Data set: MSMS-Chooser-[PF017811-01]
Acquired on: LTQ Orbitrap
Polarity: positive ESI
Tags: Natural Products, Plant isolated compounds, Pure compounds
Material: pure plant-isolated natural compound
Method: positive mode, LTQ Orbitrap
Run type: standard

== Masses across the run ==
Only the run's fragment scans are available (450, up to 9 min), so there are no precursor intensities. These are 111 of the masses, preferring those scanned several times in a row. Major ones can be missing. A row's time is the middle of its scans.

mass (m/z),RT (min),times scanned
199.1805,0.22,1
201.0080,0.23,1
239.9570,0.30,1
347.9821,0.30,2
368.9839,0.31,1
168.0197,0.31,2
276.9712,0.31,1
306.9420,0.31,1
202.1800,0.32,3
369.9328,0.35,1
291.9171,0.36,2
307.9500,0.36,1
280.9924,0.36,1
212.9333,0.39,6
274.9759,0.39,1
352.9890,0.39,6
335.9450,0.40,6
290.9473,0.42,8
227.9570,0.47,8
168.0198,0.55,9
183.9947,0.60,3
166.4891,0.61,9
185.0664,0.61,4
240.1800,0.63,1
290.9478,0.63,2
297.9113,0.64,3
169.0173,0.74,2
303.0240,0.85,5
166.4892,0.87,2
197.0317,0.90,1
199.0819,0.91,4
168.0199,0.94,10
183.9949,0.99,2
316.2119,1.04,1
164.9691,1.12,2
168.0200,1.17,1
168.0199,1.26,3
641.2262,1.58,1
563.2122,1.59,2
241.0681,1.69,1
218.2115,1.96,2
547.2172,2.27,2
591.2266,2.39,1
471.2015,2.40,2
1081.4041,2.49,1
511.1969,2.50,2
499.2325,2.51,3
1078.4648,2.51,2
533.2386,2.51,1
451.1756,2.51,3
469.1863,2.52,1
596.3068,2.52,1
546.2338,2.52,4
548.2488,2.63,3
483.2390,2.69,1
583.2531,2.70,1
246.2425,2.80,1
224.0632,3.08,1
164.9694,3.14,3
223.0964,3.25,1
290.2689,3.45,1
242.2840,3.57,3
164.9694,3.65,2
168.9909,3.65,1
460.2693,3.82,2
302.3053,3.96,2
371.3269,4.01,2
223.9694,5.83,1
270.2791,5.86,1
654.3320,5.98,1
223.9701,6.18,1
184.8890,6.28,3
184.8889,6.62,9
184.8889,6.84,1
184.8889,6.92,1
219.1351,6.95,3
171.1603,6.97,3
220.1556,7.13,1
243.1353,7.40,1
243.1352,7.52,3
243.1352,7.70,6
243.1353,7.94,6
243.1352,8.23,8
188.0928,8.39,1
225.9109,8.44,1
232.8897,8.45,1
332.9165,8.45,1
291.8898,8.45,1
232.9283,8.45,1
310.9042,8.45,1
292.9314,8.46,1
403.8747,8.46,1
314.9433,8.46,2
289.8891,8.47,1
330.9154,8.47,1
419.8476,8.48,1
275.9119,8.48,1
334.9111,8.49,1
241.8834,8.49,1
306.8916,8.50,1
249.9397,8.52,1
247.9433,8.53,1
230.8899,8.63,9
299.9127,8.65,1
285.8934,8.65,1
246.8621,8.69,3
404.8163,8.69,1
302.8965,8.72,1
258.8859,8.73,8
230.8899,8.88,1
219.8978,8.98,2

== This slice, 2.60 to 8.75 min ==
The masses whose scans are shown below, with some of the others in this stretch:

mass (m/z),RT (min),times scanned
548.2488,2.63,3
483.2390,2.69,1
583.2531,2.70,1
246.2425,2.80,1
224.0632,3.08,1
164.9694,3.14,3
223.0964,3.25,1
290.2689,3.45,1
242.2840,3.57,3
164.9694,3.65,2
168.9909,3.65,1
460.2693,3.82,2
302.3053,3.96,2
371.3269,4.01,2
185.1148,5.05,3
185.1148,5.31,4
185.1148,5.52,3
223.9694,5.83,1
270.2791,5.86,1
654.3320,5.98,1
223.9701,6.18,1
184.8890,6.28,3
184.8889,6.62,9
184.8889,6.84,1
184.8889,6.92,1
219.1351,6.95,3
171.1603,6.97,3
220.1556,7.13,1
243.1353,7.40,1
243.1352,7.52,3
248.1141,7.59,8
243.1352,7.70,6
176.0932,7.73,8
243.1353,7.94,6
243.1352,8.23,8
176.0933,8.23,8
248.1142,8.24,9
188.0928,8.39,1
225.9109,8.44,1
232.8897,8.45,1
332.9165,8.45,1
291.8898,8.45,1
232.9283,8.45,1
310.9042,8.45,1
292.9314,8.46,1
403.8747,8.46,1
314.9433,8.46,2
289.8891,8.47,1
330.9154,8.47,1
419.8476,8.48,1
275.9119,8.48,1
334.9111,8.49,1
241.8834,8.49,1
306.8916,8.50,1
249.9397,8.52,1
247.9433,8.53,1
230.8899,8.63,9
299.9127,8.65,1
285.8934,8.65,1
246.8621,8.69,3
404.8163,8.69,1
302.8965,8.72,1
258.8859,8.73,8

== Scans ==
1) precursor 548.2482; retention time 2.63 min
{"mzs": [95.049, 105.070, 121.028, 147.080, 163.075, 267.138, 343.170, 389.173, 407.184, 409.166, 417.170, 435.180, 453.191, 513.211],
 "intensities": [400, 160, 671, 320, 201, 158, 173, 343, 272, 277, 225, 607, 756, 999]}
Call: C28H38NO10+; most likely C28H34O10 as [M+NH4]+. No structure assigned.
Fragment ions: 513.211 C28H33O9+ loss of H2O + NH3; 453.191 C26H29O7+; 435.180 C26H27O6+; 417.170 C26H25O5+; 407.184 C25H27O5+; 389.173 C25H25O4+; 267.138 C18H19O2+; 163.075 C10H11O2+; 147.080 C10H11O+; 121.028 C7H5O2+; 105.070 C8H9+; 95.049 C6H7O+

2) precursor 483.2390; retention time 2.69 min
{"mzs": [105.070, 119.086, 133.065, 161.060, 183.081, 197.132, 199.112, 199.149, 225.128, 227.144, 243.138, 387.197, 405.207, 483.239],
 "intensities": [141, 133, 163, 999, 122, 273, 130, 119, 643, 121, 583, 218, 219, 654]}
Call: Ion formula C28H35O7+; adduct and structure open.
Fragment ions: 483.239 C28H35O7+ (precursor); 405.207 C26H29O4+ loss of C2H6O3; 387.197 C26H27O3+; 243.138 C16H19O2+; 227.144 C16H19O+; 225.128 C16H17O+; 199.149 C15H19+; 199.112 C14H15O+; 197.132 C15H17+; 183.081 C13H11O+; 161.060 C10H9O2+; 133.065 C9H9O+; 119.086 C9H11+; 105.070 C8H9+

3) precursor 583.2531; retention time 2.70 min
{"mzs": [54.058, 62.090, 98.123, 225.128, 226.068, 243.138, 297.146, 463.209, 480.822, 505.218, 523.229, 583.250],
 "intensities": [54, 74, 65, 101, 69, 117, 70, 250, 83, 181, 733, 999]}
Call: Tentative formulas, best first: C25H44O13P+ 0.13.

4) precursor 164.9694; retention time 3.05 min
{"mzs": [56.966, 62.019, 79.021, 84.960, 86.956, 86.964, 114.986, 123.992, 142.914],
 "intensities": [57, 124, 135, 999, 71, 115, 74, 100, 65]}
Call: Likely inorganic or metal-containing ion.

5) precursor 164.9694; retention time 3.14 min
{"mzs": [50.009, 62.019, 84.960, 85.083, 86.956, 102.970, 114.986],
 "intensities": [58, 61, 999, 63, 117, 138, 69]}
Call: Likely inorganic or metal-containing ion.

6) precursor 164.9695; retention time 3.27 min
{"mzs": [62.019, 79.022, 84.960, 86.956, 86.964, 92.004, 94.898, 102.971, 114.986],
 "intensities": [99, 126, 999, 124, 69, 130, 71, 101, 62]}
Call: Likely inorganic or metal-containing ion.

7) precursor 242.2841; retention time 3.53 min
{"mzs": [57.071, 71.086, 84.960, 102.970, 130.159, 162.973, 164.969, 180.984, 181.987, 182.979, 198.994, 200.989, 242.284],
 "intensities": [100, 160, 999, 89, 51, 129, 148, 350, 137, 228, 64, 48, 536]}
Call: Ion formula C16H36N+; adduct and structure open. Much of the strong signal is not assigned to this ion.

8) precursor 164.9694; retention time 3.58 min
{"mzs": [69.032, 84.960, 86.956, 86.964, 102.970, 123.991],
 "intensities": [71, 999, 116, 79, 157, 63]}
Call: Likely inorganic or metal-containing ion.

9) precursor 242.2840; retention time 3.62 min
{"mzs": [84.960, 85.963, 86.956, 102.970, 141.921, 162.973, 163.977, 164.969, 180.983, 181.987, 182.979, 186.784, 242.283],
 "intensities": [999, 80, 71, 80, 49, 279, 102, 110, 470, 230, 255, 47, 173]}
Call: Ion formula C16H36N+; adduct and structure open. Much of the strong signal is not assigned to this ion.

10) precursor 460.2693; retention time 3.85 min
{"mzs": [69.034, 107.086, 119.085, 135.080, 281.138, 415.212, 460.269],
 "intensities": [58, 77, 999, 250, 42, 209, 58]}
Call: Neutral losses: C2H7N to 415.212. Tentative formulas, best first: C26H38NO6+ 0.86. Assuming C26H38NO6+: assigned product ions: 415.212 C24H31O6+, 281.138 C15H21O5+, 135.080 C9H11O+, 119.085 C9H11+, 107.086 C8H11+, 69.034 C4H5O+.

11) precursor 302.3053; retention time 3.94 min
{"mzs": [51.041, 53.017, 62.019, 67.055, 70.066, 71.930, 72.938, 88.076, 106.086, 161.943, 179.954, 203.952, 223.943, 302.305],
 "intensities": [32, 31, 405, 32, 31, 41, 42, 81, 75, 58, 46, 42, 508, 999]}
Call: Ion formula C18H40NO2+; adduct and structure open.

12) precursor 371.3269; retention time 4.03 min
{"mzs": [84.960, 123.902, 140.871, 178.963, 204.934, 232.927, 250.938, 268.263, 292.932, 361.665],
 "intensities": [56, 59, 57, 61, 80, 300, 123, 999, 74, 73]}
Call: Best ion formula, uncertain: C21H43N2O3+.
Fragment ions: 268.263 C17H34NO+

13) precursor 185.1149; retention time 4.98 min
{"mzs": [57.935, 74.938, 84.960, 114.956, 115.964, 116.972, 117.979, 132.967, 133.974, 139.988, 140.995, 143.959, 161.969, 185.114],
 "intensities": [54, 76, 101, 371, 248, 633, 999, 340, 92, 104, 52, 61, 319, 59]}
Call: Likely inorganic or metal-containing ion.

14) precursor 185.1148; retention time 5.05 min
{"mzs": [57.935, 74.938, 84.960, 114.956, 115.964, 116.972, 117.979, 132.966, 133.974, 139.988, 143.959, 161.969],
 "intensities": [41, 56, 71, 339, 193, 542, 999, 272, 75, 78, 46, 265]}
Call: Likely inorganic or metal-containing ion.

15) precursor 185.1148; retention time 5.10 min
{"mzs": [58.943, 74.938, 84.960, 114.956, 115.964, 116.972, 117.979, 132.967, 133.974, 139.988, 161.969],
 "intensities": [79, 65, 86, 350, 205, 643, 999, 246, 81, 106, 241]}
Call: Likely inorganic or metal-containing ion.

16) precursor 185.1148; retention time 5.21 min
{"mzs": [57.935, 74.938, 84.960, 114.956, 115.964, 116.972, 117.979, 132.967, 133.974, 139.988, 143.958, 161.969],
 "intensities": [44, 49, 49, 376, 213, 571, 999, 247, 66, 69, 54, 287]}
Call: Likely inorganic or metal-containing ion.

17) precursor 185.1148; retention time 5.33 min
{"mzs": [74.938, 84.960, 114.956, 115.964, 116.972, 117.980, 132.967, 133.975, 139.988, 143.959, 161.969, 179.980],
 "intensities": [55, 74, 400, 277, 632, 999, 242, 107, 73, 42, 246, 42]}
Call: Likely inorganic or metal-containing ion.

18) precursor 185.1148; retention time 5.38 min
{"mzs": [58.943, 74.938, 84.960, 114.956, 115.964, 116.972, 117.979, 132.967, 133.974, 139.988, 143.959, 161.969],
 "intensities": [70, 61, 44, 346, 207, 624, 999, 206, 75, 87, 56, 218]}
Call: Likely inorganic or metal-containing ion.

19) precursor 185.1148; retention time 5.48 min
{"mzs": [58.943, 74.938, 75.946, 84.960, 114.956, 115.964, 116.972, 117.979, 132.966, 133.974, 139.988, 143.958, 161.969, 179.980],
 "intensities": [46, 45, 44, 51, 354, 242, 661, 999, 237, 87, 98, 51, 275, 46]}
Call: Likely inorganic or metal-containing ion.

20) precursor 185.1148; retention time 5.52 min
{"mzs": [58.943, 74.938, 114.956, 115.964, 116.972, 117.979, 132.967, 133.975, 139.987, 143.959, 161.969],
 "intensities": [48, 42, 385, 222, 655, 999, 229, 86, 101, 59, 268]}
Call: Likely inorganic or metal-containing ion.

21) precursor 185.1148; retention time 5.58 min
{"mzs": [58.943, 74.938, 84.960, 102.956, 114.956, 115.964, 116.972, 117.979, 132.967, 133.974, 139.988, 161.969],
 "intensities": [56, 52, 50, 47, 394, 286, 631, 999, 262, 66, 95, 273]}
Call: Likely inorganic or metal-containing ion.

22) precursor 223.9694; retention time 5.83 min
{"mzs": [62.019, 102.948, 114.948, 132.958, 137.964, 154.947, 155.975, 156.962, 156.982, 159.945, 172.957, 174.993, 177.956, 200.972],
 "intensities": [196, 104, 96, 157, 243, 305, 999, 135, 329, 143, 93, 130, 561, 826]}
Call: Likely inorganic or metal-containing ion.

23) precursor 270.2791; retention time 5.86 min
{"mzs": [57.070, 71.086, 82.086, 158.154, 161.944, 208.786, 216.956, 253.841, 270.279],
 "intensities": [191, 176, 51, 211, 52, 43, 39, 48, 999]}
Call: C17H36NO+; most likely C17H35NO as [M+H]+. No structure assigned.
Ranked candidates for C17H35NO [M+H]+: N,N-bis(2-ethylhexyl)formamide, CCCCC(CC)CN(C=O)CC(CC)CCCC 28%; N,N-dioctylformamide, CCCCCCCCN(C=O)CCCCCCCC 6%; N-octylnonanamide, CCCCCCCCNC(=O)CCCCCCCC 4%; not listed 62%
Fragment ions: 270.279 C17H36NO+ (precursor); 158.154 C9H20NO+; 71.086 C5H11+; 57.070 C4H9+

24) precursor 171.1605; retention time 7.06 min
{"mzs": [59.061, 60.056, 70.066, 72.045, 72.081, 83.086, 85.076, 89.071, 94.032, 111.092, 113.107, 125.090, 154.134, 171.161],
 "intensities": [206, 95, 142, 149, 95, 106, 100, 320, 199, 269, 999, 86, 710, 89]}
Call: C8H19N4+; most likely C8H18N4 as [M+H]+. No structure assigned.
Fragment ions: 171.161 C8H19N4+ (precursor); 154.134 C8H16N3+ loss of NH3; 113.107 C6H13N2+ loss of C2H6N2; 111.092 C6H11N2+ loss of C2H8N2; 85.076 C4H9N2+ loss of C4H10N2; 83.086 C6H11+ loss of C2H8N4; 72.081 C4H10N+ loss of C4H9N3; 70.066 C4H8N+; 59.061 C2H7N2+

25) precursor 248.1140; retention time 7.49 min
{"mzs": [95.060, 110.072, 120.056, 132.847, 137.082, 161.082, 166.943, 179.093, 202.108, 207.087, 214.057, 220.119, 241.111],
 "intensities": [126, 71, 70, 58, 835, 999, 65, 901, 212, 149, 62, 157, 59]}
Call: Best ion formula, uncertain: C11H14N5O2+.
Fragment ions: 220.119 C10H14N5O+ loss of CO; 207.087 C9H11N4O2+ loss of C2H3N; 202.108 C10H12N5+ loss of CH2O2; 179.093 C8H11N4O+ loss of C3H3NO; 161.082 C8H9N4+ loss of C3H5NO2; 137.082 C6H9N4+; 120.056 C6H6N3+; 110.072 C5H8N3+; 95.060 C5H7N2+

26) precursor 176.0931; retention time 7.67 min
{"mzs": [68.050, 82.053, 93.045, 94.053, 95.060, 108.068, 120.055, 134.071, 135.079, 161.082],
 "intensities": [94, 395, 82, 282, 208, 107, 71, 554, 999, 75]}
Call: Ion formula C8H10N5+; adduct and structure open.
Fragment ions: 135.079 C7H9N3+•; 134.071 C7H8N3+ loss of CH2N2; 120.055 C6H6N3+ loss of C2H4N2; 108.068 C6H8N2+•; 95.060 C5H7N2+ loss of C3H3N3; 94.053 C5H6N2+•; 93.045 C5H5N2+ loss of C3H5N3; 68.050 C4H6N+

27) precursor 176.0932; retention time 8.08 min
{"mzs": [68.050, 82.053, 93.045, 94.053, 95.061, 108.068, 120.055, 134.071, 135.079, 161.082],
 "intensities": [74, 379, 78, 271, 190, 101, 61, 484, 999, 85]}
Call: Ion formula C8H10N5+; adduct and structure open.
Fragment ions: 135.079 C7H9N3+•; 134.071 C7H8N3+ loss of CH2N2; 120.055 C6H6N3+ loss of C2H4N2; 108.068 C6H8N2+•; 95.061 C5H7N2+ loss of C3H3N3; 94.053 C5H6N2+•; 93.045 C5H5N2+ loss of C3H5N3; 68.050 C4H6N+

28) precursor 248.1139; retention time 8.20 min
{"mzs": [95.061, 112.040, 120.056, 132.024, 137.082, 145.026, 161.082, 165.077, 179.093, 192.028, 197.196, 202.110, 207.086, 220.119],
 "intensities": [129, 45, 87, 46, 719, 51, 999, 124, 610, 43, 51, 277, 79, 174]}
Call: Best ion formula, uncertain: C11H14N5O2+.
Fragment ions: 220.119 C10H14N5O+ loss of CO; 202.110 C10H12N5+ loss of CH2O2; 179.093 C8H11N4O+ loss of C3H3NO; 165.077 C7H9N4O+ loss of C4H5NO; 161.082 C8H9N4+ loss of C3H5NO2; 137.082 C6H9N4+; 120.056 C6H6N3+; 112.040 C5H6NO2+; 95.061 C5H7N2+

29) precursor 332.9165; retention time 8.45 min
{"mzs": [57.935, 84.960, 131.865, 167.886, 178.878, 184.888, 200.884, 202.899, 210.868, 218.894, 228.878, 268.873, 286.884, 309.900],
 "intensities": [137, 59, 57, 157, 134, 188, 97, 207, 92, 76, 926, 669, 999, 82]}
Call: Likely inorganic or metal-containing ion.

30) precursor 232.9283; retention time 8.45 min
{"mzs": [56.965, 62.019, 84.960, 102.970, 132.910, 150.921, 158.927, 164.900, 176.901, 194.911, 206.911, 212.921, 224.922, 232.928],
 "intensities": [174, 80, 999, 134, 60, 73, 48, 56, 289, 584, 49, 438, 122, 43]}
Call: Likely inorganic or metal-containing ion.

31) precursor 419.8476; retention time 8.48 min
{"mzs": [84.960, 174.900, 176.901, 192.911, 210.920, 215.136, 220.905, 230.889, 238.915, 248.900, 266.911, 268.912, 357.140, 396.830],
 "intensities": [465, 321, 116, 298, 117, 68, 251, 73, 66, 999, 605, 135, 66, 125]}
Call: Likely inorganic or metal-containing ion.

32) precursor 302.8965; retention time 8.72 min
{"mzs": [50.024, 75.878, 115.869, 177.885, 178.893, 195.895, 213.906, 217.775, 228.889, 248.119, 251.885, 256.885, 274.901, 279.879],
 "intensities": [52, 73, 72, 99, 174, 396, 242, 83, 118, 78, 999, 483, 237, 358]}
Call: Likely inorganic or metal-containing ion.

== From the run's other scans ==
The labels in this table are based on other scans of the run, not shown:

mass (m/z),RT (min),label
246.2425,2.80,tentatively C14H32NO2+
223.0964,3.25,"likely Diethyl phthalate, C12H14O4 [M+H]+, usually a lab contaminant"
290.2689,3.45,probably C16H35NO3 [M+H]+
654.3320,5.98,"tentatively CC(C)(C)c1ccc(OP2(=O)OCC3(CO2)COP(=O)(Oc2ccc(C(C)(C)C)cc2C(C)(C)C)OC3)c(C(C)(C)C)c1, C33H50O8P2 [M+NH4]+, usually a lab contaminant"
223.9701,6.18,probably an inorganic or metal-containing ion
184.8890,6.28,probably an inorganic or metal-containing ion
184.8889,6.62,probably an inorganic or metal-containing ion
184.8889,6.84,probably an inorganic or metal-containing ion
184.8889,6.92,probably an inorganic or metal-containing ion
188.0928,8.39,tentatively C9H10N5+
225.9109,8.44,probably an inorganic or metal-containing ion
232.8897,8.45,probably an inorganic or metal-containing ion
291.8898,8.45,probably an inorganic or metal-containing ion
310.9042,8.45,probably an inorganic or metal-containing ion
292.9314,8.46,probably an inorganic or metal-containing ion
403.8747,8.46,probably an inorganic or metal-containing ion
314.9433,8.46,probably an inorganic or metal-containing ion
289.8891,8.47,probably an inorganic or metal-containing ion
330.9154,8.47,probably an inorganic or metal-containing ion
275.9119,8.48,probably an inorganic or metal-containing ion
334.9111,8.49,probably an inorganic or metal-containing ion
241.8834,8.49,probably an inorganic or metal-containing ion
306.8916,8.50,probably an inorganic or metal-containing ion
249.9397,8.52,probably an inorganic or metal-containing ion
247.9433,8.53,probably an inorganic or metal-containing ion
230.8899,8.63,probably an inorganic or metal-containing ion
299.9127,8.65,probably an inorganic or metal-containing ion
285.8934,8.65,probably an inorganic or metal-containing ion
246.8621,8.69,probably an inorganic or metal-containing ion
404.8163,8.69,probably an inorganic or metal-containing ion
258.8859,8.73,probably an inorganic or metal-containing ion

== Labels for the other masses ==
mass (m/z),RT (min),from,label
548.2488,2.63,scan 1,probably C28H34O10 [M+NH4]+
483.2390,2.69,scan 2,C28H35O7+
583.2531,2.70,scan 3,unknown
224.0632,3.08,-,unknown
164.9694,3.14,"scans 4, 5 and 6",probably an inorganic or metal-containing ion
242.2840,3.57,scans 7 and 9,probably C16H36N+ (the spectrum may be mixed)
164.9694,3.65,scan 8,probably an inorganic or metal-containing ion
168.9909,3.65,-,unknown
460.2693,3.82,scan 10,unknown
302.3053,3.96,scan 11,probably C18H40NO2+
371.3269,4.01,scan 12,tentatively C21H43N2O3+
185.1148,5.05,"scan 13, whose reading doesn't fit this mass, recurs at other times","unknown (perhaps background, or a peak's tail)"
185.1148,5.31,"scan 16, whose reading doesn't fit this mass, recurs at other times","unknown (perhaps background, or a peak's tail)"
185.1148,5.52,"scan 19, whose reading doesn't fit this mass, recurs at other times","unknown (perhaps background, or a peak's tail)"
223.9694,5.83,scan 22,probably an inorganic or metal-containing ion
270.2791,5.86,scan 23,probably C17H35NO [M+H]+
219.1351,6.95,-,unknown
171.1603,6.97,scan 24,probably C8H18N4 [M+H]+
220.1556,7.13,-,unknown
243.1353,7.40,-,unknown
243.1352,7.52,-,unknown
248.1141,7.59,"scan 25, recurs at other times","tentatively C11H14N5O2+ (perhaps background, or a peak's tail)"
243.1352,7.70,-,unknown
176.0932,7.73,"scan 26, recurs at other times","C8H10N5+ (perhaps background, or a peak's tail)"
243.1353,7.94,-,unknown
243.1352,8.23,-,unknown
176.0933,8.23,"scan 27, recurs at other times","C8H10N5+ (perhaps background, or a peak's tail)"
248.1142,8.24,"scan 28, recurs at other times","tentatively C11H14N5O2+ (perhaps background, or a peak's tail)"
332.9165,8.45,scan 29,probably an inorganic or metal-containing ion
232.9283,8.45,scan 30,probably an inorganic or metal-containing ion
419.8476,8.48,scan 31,probably an inorganic or metal-containing ion
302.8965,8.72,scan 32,probably an inorganic or metal-containing ion